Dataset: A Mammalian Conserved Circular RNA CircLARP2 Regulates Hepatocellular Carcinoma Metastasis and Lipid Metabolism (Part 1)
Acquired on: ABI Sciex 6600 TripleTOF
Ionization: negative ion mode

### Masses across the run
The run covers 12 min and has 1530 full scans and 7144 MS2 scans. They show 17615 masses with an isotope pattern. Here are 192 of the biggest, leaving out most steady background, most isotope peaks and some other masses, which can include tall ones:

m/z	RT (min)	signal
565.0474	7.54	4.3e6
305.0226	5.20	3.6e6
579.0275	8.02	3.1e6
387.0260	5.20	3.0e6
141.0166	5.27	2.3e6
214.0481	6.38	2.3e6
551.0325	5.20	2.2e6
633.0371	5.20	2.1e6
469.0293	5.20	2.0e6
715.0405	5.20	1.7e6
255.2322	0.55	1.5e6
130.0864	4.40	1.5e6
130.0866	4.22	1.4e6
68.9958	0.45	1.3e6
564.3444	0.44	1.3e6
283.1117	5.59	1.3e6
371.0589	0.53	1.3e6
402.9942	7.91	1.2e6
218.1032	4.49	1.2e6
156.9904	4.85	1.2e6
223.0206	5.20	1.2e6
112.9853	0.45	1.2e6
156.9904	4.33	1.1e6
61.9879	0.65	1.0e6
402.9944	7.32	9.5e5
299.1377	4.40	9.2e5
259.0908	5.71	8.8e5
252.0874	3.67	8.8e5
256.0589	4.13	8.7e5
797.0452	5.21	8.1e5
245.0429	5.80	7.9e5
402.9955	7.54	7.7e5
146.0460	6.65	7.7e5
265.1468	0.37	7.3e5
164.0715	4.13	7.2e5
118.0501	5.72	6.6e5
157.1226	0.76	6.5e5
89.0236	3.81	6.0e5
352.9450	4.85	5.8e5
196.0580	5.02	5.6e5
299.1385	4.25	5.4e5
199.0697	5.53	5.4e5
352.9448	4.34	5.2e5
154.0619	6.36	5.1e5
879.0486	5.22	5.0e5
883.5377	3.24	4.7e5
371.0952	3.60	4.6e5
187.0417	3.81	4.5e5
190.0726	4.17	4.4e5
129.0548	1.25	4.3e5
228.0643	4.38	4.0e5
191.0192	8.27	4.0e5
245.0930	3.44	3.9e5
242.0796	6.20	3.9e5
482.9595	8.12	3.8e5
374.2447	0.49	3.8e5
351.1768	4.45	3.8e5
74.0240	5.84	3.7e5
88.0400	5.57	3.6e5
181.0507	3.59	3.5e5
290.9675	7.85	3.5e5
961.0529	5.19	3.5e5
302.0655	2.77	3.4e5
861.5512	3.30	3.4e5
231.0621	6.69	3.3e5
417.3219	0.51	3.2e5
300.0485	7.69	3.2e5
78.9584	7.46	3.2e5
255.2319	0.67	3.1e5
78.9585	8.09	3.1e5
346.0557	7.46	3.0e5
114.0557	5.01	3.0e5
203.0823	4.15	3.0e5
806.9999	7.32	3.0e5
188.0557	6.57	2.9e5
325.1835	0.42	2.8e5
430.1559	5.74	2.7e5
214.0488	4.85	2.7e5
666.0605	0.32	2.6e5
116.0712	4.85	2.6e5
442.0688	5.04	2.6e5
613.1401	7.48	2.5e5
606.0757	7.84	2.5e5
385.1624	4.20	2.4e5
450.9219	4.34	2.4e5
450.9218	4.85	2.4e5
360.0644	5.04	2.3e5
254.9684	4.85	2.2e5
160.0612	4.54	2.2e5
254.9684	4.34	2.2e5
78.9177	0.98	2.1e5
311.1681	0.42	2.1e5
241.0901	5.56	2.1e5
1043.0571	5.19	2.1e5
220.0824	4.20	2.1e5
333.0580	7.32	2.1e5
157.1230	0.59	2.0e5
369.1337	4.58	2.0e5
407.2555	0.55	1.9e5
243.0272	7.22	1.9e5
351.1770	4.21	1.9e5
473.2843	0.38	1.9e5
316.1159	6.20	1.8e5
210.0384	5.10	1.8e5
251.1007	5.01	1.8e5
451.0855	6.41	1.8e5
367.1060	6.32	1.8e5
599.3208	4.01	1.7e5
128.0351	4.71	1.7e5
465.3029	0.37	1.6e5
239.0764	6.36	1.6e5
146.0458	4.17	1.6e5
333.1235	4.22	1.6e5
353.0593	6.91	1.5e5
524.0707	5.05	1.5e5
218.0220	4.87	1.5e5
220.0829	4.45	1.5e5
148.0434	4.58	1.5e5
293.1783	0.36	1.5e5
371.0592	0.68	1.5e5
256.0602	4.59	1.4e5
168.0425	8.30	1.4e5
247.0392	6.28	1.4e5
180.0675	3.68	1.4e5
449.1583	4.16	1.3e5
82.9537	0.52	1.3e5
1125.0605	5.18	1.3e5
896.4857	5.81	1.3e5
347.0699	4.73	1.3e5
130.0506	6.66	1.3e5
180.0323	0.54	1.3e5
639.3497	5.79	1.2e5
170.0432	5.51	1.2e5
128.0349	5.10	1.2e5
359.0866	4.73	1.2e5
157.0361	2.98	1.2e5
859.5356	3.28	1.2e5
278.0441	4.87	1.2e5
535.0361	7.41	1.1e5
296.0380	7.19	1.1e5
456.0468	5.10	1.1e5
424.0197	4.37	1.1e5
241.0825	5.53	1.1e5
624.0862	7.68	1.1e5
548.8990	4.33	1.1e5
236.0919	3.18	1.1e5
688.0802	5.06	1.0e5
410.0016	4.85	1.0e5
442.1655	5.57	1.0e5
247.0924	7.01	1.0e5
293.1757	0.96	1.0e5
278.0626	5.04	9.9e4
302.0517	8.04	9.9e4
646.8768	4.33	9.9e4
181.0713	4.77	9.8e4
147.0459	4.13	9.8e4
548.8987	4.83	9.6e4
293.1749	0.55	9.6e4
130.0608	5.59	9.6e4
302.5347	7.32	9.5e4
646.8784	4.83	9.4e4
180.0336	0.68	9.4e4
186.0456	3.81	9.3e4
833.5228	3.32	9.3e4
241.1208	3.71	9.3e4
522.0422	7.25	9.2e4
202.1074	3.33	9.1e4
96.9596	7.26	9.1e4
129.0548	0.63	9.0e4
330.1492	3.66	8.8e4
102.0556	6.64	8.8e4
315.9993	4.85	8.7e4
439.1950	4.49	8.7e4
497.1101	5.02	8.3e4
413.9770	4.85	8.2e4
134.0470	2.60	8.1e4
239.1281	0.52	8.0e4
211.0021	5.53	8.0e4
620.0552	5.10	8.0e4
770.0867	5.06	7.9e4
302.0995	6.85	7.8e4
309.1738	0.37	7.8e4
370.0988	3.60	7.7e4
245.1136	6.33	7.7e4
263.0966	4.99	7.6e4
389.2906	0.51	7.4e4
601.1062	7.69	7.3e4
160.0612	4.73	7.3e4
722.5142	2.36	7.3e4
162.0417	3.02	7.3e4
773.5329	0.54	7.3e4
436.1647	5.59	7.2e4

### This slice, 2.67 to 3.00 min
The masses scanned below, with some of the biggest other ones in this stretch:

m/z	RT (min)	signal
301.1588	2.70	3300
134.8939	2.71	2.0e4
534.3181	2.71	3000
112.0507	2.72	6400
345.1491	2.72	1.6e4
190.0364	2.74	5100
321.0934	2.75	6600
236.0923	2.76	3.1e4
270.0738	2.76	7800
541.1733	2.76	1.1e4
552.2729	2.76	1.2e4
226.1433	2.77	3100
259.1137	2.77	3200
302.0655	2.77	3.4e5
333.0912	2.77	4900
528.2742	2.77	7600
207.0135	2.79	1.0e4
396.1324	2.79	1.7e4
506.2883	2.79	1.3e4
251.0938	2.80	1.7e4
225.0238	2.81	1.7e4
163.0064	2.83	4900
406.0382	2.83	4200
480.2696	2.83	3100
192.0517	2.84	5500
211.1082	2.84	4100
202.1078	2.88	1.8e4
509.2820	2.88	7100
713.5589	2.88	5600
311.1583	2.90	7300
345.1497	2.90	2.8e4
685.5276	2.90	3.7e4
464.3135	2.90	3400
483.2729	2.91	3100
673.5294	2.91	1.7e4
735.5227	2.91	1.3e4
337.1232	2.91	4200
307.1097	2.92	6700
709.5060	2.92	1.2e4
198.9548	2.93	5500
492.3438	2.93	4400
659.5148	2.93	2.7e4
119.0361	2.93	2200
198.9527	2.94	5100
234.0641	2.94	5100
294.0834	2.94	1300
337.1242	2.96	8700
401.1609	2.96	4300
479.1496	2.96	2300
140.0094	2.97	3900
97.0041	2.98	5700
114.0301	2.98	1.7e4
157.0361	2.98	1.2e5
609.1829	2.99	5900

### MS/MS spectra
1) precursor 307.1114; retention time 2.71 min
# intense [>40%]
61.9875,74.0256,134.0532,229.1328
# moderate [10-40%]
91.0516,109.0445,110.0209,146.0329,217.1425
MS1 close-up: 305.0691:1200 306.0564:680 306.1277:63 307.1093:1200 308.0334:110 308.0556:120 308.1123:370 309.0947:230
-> Best ion formula, uncertain: C15H19N2O3S-. A better scan would help confirm this. Estimated probability 0.89.
Peak assignments: 74.0256 C2H4NO2- | 91.0516 C2H7N2O2- | 109.0445 C2H9N2OS- | 229.1328 C14H17N2O- (loss of CH2O2S)

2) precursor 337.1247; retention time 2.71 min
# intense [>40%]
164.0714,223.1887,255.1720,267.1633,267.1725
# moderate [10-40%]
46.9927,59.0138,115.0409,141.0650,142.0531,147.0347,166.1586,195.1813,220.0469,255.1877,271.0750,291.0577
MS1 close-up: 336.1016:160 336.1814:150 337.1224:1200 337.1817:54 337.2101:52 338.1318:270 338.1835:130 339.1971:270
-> Best ion formula, uncertain: C16H21N2O4S-. A better scan would help confirm this. Some main peaks are unassigned, so the spectrum may be mixed.

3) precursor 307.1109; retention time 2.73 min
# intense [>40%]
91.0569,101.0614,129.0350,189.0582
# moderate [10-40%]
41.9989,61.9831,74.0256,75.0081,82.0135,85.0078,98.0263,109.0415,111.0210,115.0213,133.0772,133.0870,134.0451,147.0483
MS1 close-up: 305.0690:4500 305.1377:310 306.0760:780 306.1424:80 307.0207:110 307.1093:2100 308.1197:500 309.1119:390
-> Composition C15H19N2O3S-; not identified further. A better scan would help confirm this. Estimated probability 0.91.
Peak assignments: 41.9989 CNO- | 74.0256 C2H4NO2- | 75.0081 C2H3O3- | 101.0614 C5H9O2- | 109.0415 C5H5N2O- | 111.0210 C4H3N2O2- | 115.0213 C5H7OS- | 129.0350 C9H5O- | 133.0772 C8H9N2- | 147.0483 C6H11O2S- | 189.0582 C8H13O3S-

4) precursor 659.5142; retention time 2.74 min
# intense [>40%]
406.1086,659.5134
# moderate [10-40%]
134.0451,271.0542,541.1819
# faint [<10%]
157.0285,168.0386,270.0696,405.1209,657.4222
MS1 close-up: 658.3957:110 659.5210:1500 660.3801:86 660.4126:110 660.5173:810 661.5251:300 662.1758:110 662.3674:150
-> Best ion formula, uncertain: C36H72N2O6P-. A better scan would help confirm this.

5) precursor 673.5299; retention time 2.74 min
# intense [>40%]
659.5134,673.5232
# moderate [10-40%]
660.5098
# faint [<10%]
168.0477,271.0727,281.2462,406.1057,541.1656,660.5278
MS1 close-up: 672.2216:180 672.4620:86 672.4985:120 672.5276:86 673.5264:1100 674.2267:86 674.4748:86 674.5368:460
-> Probably SM 32:1;O2, C37H75N2O6P, as [M-H]-. Estimated probability 0.89.
Peak assignments: 281.2462 C18H33O2- | 659.5134 C36H72N2O6P- (loss of CH2) | 673.5232 C37H74N2O6P- precursor

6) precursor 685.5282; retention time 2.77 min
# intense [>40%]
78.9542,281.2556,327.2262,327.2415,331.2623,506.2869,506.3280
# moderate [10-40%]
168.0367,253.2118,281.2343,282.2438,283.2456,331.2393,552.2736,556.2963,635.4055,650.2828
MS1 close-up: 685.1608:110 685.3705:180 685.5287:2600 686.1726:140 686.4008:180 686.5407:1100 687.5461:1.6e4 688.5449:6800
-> Best ion formula, uncertain: C38H74N2O6P-. A better scan would help confirm this.

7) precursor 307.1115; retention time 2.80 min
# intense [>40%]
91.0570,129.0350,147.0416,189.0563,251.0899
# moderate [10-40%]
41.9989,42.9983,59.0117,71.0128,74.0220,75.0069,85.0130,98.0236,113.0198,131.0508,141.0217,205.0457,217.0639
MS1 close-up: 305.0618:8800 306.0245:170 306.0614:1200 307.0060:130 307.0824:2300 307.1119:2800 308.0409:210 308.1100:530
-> Composition C15H19N2O3S-; not identified further. A better scan would help confirm this.

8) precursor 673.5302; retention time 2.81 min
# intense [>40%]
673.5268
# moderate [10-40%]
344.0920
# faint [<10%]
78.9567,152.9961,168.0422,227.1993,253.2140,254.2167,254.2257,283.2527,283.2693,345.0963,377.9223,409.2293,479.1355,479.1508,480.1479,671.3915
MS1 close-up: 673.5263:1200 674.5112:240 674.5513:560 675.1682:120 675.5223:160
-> Best ion formula, uncertain: C37H74N2O6P-.

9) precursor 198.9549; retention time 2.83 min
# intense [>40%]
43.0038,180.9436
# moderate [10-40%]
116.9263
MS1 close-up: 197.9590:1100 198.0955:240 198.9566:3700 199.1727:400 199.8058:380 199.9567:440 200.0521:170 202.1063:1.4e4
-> Likely inorganic or metal-containing ion. A better scan would help confirm this. Estimated probability 0.78.

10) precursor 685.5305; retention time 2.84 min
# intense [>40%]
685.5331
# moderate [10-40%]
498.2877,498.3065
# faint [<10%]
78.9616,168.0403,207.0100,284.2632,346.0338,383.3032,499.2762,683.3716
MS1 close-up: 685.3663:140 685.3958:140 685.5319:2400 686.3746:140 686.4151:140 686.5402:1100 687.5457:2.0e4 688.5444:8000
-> Best ion formula, uncertain: C38H74N2O6P-.

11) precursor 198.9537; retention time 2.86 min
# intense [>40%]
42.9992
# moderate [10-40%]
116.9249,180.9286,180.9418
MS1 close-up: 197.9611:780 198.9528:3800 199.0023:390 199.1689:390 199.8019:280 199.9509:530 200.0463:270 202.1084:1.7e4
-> Likely inorganic or metal-containing ion. A better scan would help confirm this. Estimated probability 0.77.

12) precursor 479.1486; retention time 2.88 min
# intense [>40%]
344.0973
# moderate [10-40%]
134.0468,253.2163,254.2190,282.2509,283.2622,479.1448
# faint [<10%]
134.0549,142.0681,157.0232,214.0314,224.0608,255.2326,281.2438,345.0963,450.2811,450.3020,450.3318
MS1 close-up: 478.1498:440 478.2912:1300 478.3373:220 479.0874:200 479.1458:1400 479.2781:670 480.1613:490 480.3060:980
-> Best ion formula, uncertain: C30H23O6-. Possibly formed in the source. Some main peaks are unassigned, so the spectrum may be mixed.

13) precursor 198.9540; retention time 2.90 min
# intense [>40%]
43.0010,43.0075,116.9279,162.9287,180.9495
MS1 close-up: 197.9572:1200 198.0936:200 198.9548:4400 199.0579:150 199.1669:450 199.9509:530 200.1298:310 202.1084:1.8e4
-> Likely inorganic or metal-containing ion. A better scan would help confirm this. Estimated probability 0.77.

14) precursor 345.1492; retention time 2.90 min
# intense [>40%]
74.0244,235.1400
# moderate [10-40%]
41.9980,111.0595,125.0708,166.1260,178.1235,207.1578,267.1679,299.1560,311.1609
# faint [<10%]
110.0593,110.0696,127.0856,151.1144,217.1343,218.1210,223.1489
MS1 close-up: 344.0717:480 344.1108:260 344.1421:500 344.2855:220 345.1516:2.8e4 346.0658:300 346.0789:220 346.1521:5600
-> Precursor loses H2S to 311.1609. Fragments with one fitting formula: 74.0244 C2H4NO2-. Possible markers: 74.0244 (glycinate).

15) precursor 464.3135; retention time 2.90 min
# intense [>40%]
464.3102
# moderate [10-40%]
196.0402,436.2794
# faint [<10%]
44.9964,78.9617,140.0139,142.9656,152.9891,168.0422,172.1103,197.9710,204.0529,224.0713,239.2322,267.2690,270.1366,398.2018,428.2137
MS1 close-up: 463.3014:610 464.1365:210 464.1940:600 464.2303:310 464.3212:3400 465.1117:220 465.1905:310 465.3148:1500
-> Best ion formula, uncertain: C23H47NO6P-. A better scan would help confirm this.

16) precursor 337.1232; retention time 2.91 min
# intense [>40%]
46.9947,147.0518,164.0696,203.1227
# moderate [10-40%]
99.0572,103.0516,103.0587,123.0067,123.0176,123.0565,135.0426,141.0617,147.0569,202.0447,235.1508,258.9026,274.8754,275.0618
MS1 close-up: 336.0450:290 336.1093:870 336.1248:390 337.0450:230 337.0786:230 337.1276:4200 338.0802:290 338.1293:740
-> Best ion formula, uncertain: C16H21N2O4S-.

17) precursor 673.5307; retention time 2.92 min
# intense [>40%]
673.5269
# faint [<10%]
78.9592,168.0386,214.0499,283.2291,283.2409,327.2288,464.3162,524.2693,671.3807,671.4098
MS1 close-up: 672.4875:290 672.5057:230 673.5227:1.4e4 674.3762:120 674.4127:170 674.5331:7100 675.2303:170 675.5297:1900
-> Best ion formula, uncertain: C37H74N2O6P-.

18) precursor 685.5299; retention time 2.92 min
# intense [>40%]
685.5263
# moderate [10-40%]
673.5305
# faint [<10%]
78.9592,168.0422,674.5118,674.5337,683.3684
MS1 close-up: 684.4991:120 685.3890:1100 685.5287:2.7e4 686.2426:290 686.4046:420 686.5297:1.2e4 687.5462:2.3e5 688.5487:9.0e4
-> Probably SM 33:2;O2, C38H75N2O6P, as [M-H]-. Estimated probability 0.76.
Peak assignments: 78.9592 O3P- | 168.0422 C4H11NO4P- | 685.5263 C38H74N2O6P- precursor

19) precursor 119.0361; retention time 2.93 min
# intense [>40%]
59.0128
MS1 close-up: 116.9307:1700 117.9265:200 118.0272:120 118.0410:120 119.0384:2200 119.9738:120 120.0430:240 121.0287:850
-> Best ion formula, uncertain: C4H7O4-. Possibly formed in the source. Estimated probability 0.72.
Peak assignments: 59.0128 C2H3O2- (loss of C2H4O2)

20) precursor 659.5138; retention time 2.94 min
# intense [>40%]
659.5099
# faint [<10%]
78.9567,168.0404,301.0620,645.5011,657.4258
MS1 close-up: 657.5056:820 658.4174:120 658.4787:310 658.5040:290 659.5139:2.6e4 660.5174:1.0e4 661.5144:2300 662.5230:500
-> Comes out with scan 5, which has this ion among its fragments, so it may be a piece formed before the scan. Going by this scan only: Composition C36H72N2O6P-; not identified further.

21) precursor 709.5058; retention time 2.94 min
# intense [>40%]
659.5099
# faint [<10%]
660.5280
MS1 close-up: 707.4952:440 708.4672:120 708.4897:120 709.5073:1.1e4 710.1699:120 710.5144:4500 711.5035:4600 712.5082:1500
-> Appears at about the same time as scan 5, and together they fit one molecule, C37H75N2O6P, as [M-H]- there and [M+Cl]- here. Tentatively the lipid SM 32:1;O2 (C37H75N2O6P, [M+Cl]-). Another ion of the same compound would help confirm this. Estimated probability 0.69.
Peak assignments: 660.5280 C37H75NO6P- (loss of ClN)

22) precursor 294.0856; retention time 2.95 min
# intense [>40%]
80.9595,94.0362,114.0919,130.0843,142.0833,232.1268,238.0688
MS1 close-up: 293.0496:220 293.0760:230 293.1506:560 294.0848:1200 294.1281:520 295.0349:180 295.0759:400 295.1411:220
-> Best ion formula, uncertain: C11H12N5O5-. Another ion of the same compound would help confirm this.

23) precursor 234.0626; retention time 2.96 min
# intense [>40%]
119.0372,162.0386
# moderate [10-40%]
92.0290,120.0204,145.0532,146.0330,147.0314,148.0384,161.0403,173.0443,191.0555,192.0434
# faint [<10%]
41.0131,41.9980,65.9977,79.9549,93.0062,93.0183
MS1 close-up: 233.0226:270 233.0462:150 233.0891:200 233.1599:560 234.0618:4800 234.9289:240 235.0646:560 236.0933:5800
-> Likely formula C9H9N5O3 ([M-H]-, ion C9H8N5O3-).

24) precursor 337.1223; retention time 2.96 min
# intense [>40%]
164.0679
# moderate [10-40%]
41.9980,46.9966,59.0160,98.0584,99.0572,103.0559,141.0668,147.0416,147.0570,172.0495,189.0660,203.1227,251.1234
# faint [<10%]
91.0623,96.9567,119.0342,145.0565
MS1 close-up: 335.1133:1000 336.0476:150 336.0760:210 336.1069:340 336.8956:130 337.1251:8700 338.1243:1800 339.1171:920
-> Likely formula C16H22N2O4S ([M-H]-, ion C16H21N2O4S-). Estimated probability 0.76.
Peak assignments: 41.9980 CNO- | 46.9966 CH3S- | 99.0572 C4H7N2O- | 103.0559 C8H7- | 119.0342 C4H7O4- | 141.0668 C6H9N2O2- | 147.0416 C4H7N2O4- | 147.0570 C8H7N2O- | 172.0495 C6H8N2O4-• | 189.0660 C10H9N2O2- | 251.1234 C13H19N2OS- (loss of C3H2O3)
Ranked candidates for C16H22N2O4S [M-H]-: N-acetyl-methionyl-phenylalanine, CSCCC(NC(C)=O)C(=O)NC(Cc1ccccc1)C(=O)O: 44% | CSCCCC(NC=O)C(=O)NC(Cc1ccccc1)C(=O)O (in silico): 6% | not listed: 50%

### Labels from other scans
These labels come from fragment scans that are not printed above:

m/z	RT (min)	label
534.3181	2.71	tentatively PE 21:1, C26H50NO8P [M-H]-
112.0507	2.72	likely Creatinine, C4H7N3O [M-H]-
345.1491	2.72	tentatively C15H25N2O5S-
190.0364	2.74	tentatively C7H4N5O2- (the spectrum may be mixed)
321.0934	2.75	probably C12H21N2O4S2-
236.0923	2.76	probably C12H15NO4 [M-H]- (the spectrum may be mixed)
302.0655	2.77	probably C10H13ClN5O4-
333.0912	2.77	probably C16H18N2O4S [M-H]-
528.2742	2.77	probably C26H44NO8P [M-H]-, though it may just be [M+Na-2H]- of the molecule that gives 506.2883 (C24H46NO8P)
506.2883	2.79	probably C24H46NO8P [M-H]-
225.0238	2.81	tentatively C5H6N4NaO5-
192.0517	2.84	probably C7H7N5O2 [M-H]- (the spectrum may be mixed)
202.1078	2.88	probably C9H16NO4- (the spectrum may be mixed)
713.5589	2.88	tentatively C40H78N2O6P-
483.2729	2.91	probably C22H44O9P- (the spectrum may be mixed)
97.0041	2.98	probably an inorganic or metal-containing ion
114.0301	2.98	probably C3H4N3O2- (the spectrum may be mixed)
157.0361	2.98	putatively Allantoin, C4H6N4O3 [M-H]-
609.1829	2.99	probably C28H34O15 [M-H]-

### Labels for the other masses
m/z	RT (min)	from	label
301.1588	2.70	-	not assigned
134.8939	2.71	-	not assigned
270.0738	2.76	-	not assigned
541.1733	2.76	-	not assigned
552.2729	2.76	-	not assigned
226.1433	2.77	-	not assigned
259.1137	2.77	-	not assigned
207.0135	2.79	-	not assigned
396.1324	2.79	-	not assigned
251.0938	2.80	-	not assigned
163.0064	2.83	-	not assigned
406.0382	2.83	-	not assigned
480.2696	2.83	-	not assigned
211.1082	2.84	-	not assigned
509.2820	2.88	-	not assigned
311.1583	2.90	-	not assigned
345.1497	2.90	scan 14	not assigned
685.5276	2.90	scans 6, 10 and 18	likely SM 33:2;O2, C38H75N2O6P [M-H]-
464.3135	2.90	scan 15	tentatively C23H47NO6P-
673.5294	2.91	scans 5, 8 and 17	likely SM 32:1;O2, C37H75N2O6P [M-H]-
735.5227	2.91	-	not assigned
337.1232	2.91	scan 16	tentatively C16H21N2O4S-
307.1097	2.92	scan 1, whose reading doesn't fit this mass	not assigned
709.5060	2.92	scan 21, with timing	probably [M+Cl]- of the molecule that gives 673.5294 (likely SM 32:1;O2)
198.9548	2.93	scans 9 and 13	probably an inorganic or metal-containing ion
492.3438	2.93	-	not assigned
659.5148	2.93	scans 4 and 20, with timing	C36H72N2O6P-, probably an in-source fragment of the molecule that gives 673.5294 (likely SM 32:1;O2)
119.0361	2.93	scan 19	tentatively C4H7O4-
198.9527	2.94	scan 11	probably an inorganic or metal-containing ion
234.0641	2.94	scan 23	probably C9H9N5O3 [M-H]-
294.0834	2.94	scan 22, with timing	probably [M+CH3COO]- of the molecule that gives 234.0641 (C9H9N5O3)
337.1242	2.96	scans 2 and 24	probably C16H22N2O4S [M-H]-
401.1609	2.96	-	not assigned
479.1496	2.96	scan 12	tentatively C30H23O6- (the spectrum may be mixed)
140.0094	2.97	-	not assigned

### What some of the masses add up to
- At 2.91 min, 3 masses probably come from one molecule, likely SM 32:1;O2 (C37H75N2O6P): 673.5294 [M-H]-, 709.5060 [M+Cl]- and 659.5148 fragment.
- At 2.94 min, 2 masses probably come from one molecule, C9H9N5O3: 234.0641 [M-H]- and 294.0834 [M+CH3COO]-.